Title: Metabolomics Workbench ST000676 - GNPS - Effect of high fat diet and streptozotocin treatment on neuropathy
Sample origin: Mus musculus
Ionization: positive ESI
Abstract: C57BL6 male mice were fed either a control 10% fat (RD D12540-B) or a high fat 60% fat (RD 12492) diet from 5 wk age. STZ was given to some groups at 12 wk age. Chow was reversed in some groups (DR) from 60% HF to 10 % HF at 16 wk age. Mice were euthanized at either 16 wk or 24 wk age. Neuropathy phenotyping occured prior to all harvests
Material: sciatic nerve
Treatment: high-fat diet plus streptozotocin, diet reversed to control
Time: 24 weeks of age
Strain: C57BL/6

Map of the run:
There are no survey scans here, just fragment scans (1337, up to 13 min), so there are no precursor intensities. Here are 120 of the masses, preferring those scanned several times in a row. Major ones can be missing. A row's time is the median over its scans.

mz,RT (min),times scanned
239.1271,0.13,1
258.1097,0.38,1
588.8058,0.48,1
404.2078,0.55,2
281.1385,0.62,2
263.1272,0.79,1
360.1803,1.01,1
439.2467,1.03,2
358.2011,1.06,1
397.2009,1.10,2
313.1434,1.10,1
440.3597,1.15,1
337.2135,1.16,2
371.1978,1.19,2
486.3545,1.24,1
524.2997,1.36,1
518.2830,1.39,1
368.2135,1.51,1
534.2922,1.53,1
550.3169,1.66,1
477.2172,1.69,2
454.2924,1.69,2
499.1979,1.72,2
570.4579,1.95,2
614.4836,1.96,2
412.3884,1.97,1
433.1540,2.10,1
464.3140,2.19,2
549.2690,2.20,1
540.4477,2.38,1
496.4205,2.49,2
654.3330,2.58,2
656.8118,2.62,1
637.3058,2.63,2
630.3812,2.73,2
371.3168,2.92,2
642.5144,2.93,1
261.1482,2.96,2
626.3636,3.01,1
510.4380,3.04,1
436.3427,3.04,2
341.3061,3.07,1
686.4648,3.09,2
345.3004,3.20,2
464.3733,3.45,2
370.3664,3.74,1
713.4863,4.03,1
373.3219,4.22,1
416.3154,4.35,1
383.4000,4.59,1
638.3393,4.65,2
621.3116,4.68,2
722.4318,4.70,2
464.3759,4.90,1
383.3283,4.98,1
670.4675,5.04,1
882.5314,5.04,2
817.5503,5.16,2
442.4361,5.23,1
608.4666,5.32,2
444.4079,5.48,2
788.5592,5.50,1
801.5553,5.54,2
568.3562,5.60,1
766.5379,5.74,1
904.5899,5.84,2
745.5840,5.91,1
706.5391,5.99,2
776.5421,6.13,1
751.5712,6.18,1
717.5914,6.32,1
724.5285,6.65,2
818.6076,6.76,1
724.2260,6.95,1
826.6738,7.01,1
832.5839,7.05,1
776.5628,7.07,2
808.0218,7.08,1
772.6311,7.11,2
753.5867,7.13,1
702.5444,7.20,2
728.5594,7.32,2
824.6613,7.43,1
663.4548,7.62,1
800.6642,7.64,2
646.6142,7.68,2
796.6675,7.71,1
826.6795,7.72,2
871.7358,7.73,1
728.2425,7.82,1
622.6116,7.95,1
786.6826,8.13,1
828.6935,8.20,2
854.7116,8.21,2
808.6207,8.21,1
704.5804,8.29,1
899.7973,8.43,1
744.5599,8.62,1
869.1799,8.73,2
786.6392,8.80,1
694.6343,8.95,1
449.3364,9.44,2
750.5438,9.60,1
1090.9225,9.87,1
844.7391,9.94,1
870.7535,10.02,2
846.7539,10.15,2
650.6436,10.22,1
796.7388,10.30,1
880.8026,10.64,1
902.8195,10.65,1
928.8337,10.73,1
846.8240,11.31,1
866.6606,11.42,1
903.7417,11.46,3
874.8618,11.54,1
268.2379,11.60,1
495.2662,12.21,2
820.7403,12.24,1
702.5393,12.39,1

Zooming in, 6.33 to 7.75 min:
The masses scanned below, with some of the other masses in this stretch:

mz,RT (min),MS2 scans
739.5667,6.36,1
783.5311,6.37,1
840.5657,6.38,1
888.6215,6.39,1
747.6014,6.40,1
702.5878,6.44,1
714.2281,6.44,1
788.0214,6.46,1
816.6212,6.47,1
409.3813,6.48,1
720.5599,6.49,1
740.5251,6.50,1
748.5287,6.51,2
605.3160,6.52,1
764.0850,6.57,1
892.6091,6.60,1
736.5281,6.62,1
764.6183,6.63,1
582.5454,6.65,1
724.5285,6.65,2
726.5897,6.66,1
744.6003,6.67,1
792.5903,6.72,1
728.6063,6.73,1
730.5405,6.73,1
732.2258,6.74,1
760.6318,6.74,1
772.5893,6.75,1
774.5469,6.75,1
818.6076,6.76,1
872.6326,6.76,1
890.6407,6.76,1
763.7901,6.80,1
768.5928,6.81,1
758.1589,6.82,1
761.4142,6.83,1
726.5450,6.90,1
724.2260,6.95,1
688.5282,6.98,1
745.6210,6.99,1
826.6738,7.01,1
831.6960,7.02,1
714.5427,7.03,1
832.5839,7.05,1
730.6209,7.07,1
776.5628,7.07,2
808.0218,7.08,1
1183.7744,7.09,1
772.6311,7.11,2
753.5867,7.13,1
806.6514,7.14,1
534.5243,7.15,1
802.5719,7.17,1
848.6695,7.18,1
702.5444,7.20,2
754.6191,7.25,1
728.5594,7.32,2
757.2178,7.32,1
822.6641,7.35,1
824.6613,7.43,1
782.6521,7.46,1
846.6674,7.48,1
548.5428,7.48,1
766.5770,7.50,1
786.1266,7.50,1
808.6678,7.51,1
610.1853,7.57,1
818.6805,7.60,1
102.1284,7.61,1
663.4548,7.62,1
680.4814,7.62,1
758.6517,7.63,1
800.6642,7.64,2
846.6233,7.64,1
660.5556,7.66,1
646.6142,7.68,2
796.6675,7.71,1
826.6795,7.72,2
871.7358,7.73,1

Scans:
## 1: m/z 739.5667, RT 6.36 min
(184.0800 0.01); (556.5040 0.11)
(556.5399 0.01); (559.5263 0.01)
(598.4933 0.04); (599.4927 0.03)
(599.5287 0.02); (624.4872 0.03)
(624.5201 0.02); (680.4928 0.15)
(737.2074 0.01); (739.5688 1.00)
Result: Best ion formula, uncertain: C40H81N2NaO6P+. Confidence 0.88. Likely class: Sphingolipids.
Assigned peaks: m/z 739.5688 precursor; m/z 556.5399 C36H71NNaO+; m/z 556.5040 C35H67NNaO2+

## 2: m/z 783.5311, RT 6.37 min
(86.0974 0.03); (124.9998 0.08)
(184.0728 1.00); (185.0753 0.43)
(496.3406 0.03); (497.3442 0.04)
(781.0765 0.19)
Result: Probably PC 34:6;O, C42H72NO9P, as [M+NH4]+. Confidence 0.73.
Assigned peaks: m/z 184.0728 C5H15NO4P+; m/z 124.9998 C2H6O4P+

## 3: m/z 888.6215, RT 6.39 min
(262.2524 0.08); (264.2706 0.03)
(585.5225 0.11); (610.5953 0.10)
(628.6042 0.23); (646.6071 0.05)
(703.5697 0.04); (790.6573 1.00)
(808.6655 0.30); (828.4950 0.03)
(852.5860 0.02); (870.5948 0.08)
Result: Tentatively the lipid SHexCer 42:3;O2 (C48H89NO11S, [M+H]+). Confidence 0.99.
Assigned peaks: m/z 808.6655 C48H90NO8+; m/z 790.6573 C48H88NO7+; m/z 610.5953 C39H80NOS+; m/z 585.5225 C39H69O3+; m/z 262.2524 C18H32N+

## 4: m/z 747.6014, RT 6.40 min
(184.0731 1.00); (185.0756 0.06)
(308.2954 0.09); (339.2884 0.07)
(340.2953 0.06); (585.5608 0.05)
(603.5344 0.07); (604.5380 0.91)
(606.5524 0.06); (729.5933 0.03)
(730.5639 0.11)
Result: Best ion formula, uncertain: C41H84N2O7P+. Another ion of the same compound would help confirm this.

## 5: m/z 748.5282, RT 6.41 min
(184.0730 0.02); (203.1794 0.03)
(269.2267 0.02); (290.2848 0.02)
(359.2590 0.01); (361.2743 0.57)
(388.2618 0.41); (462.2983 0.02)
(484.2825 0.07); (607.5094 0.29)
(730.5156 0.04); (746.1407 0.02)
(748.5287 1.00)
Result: Tentatively the lipid PE O-38:7 (C43H74NO7P, [M+H]+). Confidence 0.58.
Assigned peaks: m/z 748.5287 precursor; m/z 730.5156 C43H73NO6P+; m/z 607.5094 C41H67O3+; m/z 484.2825 C25H43NO6P+; m/z 361.2743 C23H37O3+; m/z 203.1794 C15H23+

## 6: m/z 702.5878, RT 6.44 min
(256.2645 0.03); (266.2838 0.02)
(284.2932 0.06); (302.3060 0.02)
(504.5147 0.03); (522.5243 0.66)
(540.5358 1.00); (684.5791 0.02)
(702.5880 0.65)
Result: C40H79NO8, [M+H]+: HexCer 34:0;O2 or an isomer (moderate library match). Class: hexosylceramide.
Assigned peaks: m/z 702.5880 precursor; m/z 540.5358 C34H70NO3+; m/z 522.5243 C34H68NO2+; m/z 504.5147 C34H66NO+; m/z 284.2932 C18H38NO+; m/z 266.2838 C18H36N+; m/z 256.2645 C16H34NO+

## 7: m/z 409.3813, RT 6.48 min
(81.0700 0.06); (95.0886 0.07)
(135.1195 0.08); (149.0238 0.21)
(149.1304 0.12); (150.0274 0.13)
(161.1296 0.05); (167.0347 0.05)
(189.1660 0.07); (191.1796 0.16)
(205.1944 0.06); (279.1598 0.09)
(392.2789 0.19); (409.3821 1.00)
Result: Best ion formula, uncertain: C30H49+. This scan alone may not settle the call.

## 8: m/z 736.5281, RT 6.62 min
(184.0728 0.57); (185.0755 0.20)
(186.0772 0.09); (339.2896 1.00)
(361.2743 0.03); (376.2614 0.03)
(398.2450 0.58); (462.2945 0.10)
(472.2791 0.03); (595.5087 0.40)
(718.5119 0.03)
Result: Best ion formula, uncertain: C42H75NO7P+. Confidence 0.78. Likely class: Glycerophospholipids.
Assigned peaks: m/z 595.5087 C40H67O3+; m/z 462.2945 C23H45NO6P+; m/z 339.2896 C21H39O3+; m/z 184.0728 C5H15NO4P+

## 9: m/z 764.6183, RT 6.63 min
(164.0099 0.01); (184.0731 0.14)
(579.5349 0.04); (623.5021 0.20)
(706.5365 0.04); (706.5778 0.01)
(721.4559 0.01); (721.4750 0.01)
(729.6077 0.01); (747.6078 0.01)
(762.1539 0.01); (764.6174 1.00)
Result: Tentatively the lipid PC O-34:0;O (C42H86NO8P, [M+H]+). Confidence 0.62.
Assigned peaks: m/z 764.6174 precursor; m/z 706.5365 C38H77NO8P+; m/z 623.5021 C34H72O7P+; m/z 579.5349 C37H71O4+; m/z 184.0731 C5H15NO4P+; m/z 164.0099 C4H7NO4P+

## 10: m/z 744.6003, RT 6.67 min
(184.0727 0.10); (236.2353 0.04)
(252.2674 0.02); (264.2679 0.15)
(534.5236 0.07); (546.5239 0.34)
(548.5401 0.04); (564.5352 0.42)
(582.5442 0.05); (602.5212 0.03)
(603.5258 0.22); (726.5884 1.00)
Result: Tentatively the lipid HexCer 36:1;O3 (C42H81NO9, [M+H]+). Confidence 0.54.
Assigned peaks: m/z 726.5884 C42H80NO8+; m/z 582.5442 C36H72NO4+; m/z 564.5352 C36H70NO3+; m/z 548.5401 C36H70NO2+; m/z 546.5239 C36H68NO2+; m/z 534.5236 C35H68NO2+; m/z 264.2679 C18H34N+

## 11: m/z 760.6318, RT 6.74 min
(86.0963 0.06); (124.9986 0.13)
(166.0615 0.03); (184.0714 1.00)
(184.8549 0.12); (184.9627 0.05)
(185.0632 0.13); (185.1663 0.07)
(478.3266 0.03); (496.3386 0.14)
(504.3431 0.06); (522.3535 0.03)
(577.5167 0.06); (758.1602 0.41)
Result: Likely formula C42H83N2O6P ([M+NH4]+, ion C42H87N3O6P+). Confidence 0.82.
Assigned peaks: m/z 504.3431 C26H51NO6P+; m/z 184.0714 C7H10N3O3+; m/z 86.0963 C5H12N+

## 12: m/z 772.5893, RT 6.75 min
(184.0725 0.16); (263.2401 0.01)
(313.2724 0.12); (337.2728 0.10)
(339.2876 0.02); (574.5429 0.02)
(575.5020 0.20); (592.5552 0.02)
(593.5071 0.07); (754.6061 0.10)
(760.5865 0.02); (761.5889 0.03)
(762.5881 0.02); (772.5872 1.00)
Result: Best ion formula, uncertain: C43H83NO8P+. This scan alone may not settle the call. Confidence 0.65.
Assigned peaks: m/z 772.5872 precursor; m/z 575.5020 C37H67O4+; m/z 339.2876 C21H39O3+; m/z 337.2728 C21H37O3+; m/z 313.2724 C19H37O3+; m/z 184.0725 C5H15NO4P+

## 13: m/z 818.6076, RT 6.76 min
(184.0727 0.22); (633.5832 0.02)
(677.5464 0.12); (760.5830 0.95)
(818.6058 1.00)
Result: Best ion formula, uncertain: C48H85NO7P+.

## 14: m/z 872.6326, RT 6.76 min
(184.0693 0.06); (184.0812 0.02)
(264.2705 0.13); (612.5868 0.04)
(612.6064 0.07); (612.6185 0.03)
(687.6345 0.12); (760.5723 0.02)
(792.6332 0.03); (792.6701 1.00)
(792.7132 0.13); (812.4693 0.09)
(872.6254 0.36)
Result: Best ion formula, uncertain: C48H90NO10S+. Confidence 0.62.
Assigned peaks: m/z 872.6254 precursor; m/z 792.6701 C48H90NO7+

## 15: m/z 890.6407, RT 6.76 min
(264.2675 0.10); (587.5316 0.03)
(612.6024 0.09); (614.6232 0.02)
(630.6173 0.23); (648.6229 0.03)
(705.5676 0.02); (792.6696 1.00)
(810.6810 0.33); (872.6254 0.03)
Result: Tentatively the lipid SHexCer 42:2;O2 (C48H91NO11S, [M+H]+). Confidence 0.64.
Assigned peaks: m/z 810.6810 C48H92NO8+; m/z 792.6696 C48H90NO7+; m/z 630.6173 C42H80NO2+; m/z 264.2675 C18H34N+

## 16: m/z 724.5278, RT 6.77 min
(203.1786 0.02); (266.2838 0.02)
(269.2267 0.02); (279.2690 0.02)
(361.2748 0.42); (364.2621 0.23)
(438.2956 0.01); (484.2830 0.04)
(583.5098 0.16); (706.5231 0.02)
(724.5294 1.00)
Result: Tentatively the lipid PE O-36:5 (C41H74NO7P, [M+H]+). Confidence 0.59.
Assigned peaks: m/z 724.5294 precursor; m/z 583.5098 C39H67O3+; m/z 484.2830 C25H43NO6P+; m/z 361.2748 C23H37O3+; m/z 279.2690 C19H35O+; m/z 266.2838 C18H36N+; m/z 203.1786 C15H23+

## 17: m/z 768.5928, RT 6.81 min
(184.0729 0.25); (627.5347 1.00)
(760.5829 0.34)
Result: Likely formula C44H82NO7P ([M+H]+, ion C44H83NO7P+). Confidence 0.75.
Assigned peaks: m/z 627.5347 C41H71O4+; m/z 184.0729 C5H15NO4P+

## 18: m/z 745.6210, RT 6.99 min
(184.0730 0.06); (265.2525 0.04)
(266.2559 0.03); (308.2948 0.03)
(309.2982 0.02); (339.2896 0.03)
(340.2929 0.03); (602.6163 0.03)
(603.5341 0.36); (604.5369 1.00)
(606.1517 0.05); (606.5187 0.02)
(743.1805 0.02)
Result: Best ion formula, uncertain: C42H86N2O6P+.

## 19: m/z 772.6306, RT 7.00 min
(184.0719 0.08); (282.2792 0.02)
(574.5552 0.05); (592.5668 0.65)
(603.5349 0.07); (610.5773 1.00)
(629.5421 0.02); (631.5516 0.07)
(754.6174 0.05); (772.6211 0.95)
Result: Precursor loses C6H10O5 to 610.5773, C6H12O6 to 592.5668. No formula scored well. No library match.

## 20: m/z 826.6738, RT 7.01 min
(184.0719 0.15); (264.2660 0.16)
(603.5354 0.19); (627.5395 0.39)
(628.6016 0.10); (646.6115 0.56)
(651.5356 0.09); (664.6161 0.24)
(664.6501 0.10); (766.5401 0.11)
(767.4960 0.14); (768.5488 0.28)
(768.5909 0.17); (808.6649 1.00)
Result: Probably HexCer 42:2;O3, C48H91NO9, as [M+H]+. Confidence 0.76.
Assigned peaks: m/z 808.6649 C48H90NO8+; m/z 664.6501 C47H84O+•; m/z 664.6161 C46H80O2+•; m/z 651.5356 C36H75O9+; m/z 646.6115 C42H80NO3+; m/z 628.6016 C42H78NO2+; m/z 603.5354 C39H71O4+

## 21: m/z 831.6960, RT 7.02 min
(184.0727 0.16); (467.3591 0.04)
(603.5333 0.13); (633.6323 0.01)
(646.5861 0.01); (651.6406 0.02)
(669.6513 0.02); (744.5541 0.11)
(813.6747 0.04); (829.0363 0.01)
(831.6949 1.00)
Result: Best ion formula, uncertain: C47H96N2O7P+. Confidence 0.63.
Assigned peaks: m/z 831.6949 precursor; m/z 646.5861 C38H81NO4P+; m/z 467.3591 C23H52N2O5P+; m/z 184.0727 C5H15NO4P+

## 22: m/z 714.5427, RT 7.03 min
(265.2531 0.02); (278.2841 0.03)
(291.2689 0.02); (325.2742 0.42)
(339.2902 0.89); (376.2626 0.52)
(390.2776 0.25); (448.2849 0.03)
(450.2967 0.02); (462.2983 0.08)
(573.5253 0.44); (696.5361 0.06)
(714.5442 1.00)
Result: Best ion formula, uncertain: C40H77NO7P+.
Assigned peaks: m/z 714.5442 precursor; m/z 573.5253 C38H69O3+; m/z 462.2983 C23H45NO6P+; m/z 339.2902 C21H39O3+; m/z 325.2742 C20H37O3+

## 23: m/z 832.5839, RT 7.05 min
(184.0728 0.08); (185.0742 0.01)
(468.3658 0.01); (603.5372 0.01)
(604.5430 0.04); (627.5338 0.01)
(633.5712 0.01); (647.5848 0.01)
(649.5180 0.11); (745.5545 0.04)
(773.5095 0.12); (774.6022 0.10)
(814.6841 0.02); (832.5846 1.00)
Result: Likely formula C46H84NO8P ([M+Na]+, ion C46H84NNaO8P+). Confidence 0.75. Likely class: Glycerophospholipids. This scan alone may not settle the call.
Assigned peaks: m/z 832.5846 precursor; m/z 773.5095 C43H75NaO8P+; m/z 603.5372 C39H71O4+

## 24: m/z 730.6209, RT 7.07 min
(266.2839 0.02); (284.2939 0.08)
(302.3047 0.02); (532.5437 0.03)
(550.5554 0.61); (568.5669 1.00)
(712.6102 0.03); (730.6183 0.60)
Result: Probably HexCer 36:0;O2, C42H83NO8, as [M+H]+. Confidence 0.81.
Assigned peaks: m/z 730.6183 precursor; m/z 568.5669 C36H74NO3+; m/z 550.5554 C36H72NO2+; m/z 284.2939 C18H38NO+

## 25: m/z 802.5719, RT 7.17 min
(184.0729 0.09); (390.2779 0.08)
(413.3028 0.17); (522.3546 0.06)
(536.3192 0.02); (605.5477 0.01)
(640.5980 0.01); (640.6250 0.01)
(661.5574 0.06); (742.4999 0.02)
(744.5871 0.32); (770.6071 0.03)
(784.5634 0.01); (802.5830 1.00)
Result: Composition C47H81NO7P+; not identified further. Confidence 0.98. Likely class: Glycerophospholipids.
Assigned peaks: m/z 661.5574 C45H73O3+; m/z 184.0729 C5H15NO4P+

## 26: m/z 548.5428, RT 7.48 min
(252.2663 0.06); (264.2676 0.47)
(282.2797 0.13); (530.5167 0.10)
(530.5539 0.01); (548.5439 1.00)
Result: Cer 18:1;O2/18:0, C36H71NO3, [M+H-H2O]+; ceramide by its class-specific fragments. Double-bond positions are not determined.
Assigned peaks: m/z 548.5439 precursor; m/z 282.2797 C18H36NO+; m/z 264.2676 C18H34N+

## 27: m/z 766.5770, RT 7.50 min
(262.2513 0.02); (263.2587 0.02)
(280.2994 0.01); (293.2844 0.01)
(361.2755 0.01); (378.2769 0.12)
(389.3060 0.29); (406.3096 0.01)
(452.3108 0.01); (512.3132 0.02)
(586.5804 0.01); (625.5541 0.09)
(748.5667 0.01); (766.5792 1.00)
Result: Precursor loses C2H8NO4P to 625.5541. No formula scored well. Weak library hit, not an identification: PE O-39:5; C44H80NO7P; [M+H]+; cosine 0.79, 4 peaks.

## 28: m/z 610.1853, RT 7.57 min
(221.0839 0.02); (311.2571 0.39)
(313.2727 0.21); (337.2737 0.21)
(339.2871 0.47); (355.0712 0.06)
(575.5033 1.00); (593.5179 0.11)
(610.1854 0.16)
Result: Likely siloxane background ion. Confidence 0.95.

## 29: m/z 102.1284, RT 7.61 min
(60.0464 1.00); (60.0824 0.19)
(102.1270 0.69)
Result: Best ion formula, uncertain: C6H16N+.

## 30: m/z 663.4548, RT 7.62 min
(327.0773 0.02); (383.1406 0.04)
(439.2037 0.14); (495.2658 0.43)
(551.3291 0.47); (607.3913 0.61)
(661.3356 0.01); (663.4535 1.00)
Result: Level 2: Tris(2,4-di-tert-butylphenyl)phosphate | C42H63O4P | [M+H]+ | CC(C)(C)c1ccc(OP(=O)(Oc2ccc(C(C)(C)C)cc2C(C)(C)C)Oc2ccc(C(C)(C)C)cc2C(C)(C)C)c(C(C)(C)C)c1. Compound class: Organic acids and derivatives / Organic phosphoric acids and derivatives.
Assigned peaks: m/z 663.4535 precursor; m/z 607.3913 C38H56O4P+; m/z 551.3291 C34H48O4P+; m/z 495.2658 C30H40O4P+; m/z 439.2037 C26H32O4P+; m/z 383.1406 C22H24O4P+

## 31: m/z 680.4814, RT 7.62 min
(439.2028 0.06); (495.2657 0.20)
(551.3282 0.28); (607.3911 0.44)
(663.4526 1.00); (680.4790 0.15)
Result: Appears at about the same time as scan 30, and together they fit one molecule, C42H63O4P, as [M+H]+ there and [M+NH4]+ here. Tentatively Tris(2,4-di-tert-butylphenyl)phosphate, CC(C)(C)c1ccc(OP(=O)(Oc2ccc(C(C)(C)C)cc2C(C)(C)C)Oc2ccc(C(C)(C)C)cc2C(C)(C)C)c(C(C)(C)C)c1 (C42H63O4P, [M+NH4]+). Confidence 0.61. Likely class: Organic phosphoric acids and derivatives.
Ranked candidates for C42H63O4P [M+NH4]+: Tris(2,4-di-tert-butylphenyl)phosphate, CC(C)(C)c1ccc(OP(=O)(Oc2ccc(C(C)(C)C)cc2C(C)(C)C)Oc2ccc(C(C)(C)C)cc2C(C)(C)C)c(C(C)(C)C)c1 61%; tris(3,5-ditert-butylphenyl) phosphate, CC(C)(C)c1cc(OP(=O)(Oc2cc(C(C)(C)C)cc(C(C)(C)C)c2)Oc2cc(C(C)(C)C)cc(C(C)(C)C)c2)cc(C(C)(C)C)c1 4%; none of these 35%
Assigned peaks: m/z 680.4790 precursor; m/z 663.4526 C42H64O4P+; m/z 607.3911 C38H56O4P+; m/z 551.3282 C34H48O4P+; m/z 495.2657 C30H40O4P+; m/z 439.2028 C26H32O4P+

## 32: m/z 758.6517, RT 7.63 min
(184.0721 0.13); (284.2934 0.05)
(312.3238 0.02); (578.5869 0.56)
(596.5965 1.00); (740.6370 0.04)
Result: Probably HexCer 38:0;O2, C44H87NO8, as [M+H]+. Confidence 0.85.
Assigned peaks: m/z 596.5965 C38H78NO3+; m/z 578.5869 C38H76NO2+; m/z 284.2934 C18H38NO+

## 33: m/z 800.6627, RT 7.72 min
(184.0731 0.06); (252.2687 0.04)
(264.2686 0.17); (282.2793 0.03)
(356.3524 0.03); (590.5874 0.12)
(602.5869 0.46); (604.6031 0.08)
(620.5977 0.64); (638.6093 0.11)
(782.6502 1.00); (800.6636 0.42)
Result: Composition C46H90NO9+; not identified further. Confidence 1.00. Likely class: Fatty Acyls.
Assigned peaks: m/z 800.6636 precursor; m/z 782.6502 C46H88NO8+; m/z 638.6093 C40H80NO4+; m/z 620.5977 C40H78NO3+; m/z 604.6031 C40H78NO2+; m/z 602.5869 C40H76NO2+; m/z 590.5874 C39H76NO2+; m/z 264.2686 C18H34N+

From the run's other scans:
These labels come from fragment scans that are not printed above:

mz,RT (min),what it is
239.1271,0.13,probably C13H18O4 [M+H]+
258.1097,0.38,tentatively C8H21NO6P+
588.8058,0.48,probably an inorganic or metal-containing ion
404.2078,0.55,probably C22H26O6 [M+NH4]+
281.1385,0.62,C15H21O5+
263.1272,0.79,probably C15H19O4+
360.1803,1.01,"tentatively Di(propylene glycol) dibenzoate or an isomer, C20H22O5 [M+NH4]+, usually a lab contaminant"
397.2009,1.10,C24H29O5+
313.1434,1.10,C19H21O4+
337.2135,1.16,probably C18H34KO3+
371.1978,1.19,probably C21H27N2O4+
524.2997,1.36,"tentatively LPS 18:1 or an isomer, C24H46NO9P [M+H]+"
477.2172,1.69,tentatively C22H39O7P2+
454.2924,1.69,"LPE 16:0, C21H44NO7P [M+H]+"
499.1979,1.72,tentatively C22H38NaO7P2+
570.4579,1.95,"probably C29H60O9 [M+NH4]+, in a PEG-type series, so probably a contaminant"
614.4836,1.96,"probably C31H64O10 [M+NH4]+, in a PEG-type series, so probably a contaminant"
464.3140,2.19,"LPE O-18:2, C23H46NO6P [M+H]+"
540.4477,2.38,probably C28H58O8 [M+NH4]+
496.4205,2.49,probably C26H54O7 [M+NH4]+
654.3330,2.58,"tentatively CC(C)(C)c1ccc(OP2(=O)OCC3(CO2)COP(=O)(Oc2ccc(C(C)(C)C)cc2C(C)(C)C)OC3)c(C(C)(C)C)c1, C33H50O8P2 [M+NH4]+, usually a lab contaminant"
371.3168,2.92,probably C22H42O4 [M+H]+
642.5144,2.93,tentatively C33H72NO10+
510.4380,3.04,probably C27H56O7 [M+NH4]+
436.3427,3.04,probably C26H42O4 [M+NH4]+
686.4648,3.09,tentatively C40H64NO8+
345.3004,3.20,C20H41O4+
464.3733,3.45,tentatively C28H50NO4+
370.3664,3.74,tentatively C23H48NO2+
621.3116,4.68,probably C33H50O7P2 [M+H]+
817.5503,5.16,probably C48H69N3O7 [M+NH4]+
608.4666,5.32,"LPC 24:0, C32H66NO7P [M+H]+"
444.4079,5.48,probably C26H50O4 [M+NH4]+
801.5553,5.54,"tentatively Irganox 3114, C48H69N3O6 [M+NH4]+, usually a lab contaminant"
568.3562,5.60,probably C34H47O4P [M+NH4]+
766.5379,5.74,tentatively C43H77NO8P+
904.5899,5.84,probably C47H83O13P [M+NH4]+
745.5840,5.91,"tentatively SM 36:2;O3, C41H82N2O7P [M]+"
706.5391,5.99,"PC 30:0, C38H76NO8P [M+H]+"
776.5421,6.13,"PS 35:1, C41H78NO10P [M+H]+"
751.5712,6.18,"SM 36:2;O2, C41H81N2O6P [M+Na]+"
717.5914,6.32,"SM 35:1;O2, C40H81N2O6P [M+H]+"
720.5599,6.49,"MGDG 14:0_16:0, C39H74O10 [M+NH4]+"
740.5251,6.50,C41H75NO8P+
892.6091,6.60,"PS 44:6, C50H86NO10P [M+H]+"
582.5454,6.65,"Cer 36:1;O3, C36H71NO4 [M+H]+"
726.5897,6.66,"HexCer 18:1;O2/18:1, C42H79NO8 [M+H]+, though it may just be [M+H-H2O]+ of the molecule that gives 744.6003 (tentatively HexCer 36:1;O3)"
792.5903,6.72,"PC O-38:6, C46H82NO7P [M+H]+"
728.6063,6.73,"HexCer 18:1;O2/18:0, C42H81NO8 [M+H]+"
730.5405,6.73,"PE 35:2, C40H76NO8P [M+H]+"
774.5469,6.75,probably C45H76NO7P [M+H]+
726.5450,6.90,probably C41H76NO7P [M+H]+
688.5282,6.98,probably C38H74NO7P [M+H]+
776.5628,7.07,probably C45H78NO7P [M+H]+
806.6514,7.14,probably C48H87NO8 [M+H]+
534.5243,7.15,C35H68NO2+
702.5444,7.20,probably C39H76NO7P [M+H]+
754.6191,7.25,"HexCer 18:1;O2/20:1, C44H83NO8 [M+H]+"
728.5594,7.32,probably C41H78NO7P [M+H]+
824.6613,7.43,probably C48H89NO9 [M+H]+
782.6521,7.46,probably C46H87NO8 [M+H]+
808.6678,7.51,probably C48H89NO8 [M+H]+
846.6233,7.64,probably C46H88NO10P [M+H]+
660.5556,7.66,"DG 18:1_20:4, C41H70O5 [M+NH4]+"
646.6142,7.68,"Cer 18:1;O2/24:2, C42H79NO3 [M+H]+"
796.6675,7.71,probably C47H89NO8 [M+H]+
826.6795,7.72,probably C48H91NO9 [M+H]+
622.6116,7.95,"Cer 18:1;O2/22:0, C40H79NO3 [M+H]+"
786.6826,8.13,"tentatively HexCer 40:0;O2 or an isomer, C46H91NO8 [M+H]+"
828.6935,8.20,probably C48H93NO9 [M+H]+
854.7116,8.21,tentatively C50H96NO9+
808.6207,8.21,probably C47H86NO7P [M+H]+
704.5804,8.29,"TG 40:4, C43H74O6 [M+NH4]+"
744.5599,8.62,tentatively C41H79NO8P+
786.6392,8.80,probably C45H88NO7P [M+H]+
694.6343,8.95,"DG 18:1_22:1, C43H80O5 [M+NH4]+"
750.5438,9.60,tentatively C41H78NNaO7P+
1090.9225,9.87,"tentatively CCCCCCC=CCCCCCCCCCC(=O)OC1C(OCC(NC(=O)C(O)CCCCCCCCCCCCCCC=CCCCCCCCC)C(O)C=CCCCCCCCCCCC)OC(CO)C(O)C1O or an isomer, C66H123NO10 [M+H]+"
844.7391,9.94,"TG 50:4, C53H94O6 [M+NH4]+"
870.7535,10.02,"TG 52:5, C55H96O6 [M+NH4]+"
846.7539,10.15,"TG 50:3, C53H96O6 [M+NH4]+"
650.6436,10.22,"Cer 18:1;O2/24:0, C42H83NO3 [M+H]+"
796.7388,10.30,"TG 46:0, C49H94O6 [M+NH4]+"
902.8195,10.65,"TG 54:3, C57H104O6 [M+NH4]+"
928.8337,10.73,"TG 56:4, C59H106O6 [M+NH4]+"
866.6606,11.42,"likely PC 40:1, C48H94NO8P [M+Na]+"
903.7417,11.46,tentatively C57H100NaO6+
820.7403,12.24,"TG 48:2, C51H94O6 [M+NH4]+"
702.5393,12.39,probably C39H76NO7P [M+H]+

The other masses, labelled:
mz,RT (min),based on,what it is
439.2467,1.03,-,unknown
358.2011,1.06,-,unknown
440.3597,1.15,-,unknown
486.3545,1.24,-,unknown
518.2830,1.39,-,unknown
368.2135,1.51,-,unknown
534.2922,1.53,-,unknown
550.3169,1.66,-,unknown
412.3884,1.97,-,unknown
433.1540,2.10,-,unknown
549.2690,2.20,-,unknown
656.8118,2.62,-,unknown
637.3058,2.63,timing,"probably [M+H]+ of the molecule that gives 654.3330 (C33H50O8P2), usually a lab contaminant"
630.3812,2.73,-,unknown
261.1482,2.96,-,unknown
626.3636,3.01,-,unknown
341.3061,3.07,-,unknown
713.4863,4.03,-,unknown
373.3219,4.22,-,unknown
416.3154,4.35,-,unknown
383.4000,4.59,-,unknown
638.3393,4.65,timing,probably [M+NH4]+ of the molecule that gives 621.3116 (C33H50O7P2)
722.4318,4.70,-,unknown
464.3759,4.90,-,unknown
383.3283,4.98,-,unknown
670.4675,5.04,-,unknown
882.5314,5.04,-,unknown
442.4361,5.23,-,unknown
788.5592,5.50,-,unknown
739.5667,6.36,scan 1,tentatively C40H81N2NaO6P+
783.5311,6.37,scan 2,"likely PC 34:6;O, C42H72NO9P [M+NH4]+"
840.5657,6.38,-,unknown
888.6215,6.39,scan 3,"tentatively SHexCer 42:3;O2, C48H89NO11S [M+H]+"
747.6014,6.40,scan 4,tentatively C41H84N2O7P+
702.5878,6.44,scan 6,"tentatively HexCer 34:0;O2 or an isomer, C40H79NO8 [M+H]+"
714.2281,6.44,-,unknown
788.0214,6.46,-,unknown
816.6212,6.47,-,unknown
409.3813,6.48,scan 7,tentatively C30H49+
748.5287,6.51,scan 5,"tentatively PE O-38:7, C43H74NO7P [M+H]+"
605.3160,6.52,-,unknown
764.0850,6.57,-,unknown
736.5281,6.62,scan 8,tentatively C42H75NO7P+
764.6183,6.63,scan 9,"tentatively PC O-34:0;O, C42H86NO8P [M+H]+"
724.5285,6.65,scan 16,"tentatively PE O-36:5, C41H74NO7P [M+H]+"
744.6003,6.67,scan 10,"tentatively HexCer 36:1;O3, C42H81NO9 [M+H]+"
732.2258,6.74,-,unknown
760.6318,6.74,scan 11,probably C42H83N2O6P [M+NH4]+
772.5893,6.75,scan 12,tentatively C43H83NO8P+
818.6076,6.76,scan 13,tentatively C48H85NO7P+
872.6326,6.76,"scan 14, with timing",probably [M+H-H2O]+ of the molecule that gives 890.6407 (tentatively SHexCer 42:2;O2)
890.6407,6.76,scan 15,"tentatively SHexCer 42:2;O2, C48H91NO11S [M+H]+"
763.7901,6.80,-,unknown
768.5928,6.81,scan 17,probably C44H82NO7P [M+H]+
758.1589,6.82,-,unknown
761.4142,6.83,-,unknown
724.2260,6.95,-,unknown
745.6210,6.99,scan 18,tentatively C42H86N2O6P+
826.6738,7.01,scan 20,"likely HexCer 42:2;O3, C48H91NO9 [M+H]+"
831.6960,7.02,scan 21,tentatively C47H96N2O7P+
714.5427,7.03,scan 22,tentatively C40H77NO7P+
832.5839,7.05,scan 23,probably C46H84NO8P [M+Na]+
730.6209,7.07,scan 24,"likely HexCer 36:0;O2, C42H83NO8 [M+H]+"
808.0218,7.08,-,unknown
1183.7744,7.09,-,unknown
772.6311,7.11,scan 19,unknown
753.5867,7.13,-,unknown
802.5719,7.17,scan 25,C47H81NO7P+
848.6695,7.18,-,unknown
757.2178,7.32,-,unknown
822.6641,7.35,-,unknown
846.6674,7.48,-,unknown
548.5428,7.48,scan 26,"Cer 18:1;O2/18:0, C36H71NO3 [M+H-H2O]+"
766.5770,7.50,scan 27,unknown
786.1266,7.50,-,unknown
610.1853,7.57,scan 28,probably a siloxane background ion
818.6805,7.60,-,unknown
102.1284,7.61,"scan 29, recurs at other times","tentatively C6H16N+ (perhaps background, or a peak's tail)"
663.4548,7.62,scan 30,"putatively Tris(2,4-di-tert-butylphenyl)phosphate, C42H63O4P [M+H]+, usually a lab contaminant"
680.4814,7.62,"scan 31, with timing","probably [M+NH4]+ of the molecule that gives 663.4548 (putatively Tris(2,4-di-tert-butylphenyl)phosphate), usually a lab contaminant"
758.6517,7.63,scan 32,"likely HexCer 38:0;O2, C44H87NO8 [M+H]+"
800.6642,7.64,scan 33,C46H90NO9+
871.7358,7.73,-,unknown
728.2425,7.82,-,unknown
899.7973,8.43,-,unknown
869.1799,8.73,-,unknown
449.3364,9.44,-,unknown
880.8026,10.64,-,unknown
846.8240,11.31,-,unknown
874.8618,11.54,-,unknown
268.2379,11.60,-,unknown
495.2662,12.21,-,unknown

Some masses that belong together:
- At 2.58 min, 2 masses probably come from one molecule, tentatively CC(C)(C)c1ccc(OP2(=O)OCC3(CO2)COP(=O)(Oc2ccc(C(C)(C)C)cc2C(C)(C)C)OC3)c(C(C)(C)C)c1 (C33H50O8P2), usually a lab contaminant: 654.3330 [M+NH4]+ and 637.3058 [M+H]+.
- At 4.68 min, 2 masses probably come from one molecule, C33H50O7P2: 621.3116 [M+H]+ and 638.3393 [M+NH4]+.
- At 6.76 min, 2 masses probably come from one molecule, tentatively SHexCer 42:2;O2 (C48H91NO11S): 890.6407 [M+H]+ and 872.6326 [M+H-H2O]+.
- At 7.62 min, 2 masses probably come from one molecule, putatively Tris(2,4-di-tert-butylphenyl)phosphate (C42H63O4P), usually a lab contaminant: 663.4548 [M+H]+ and 680.4814 [M+NH4]+.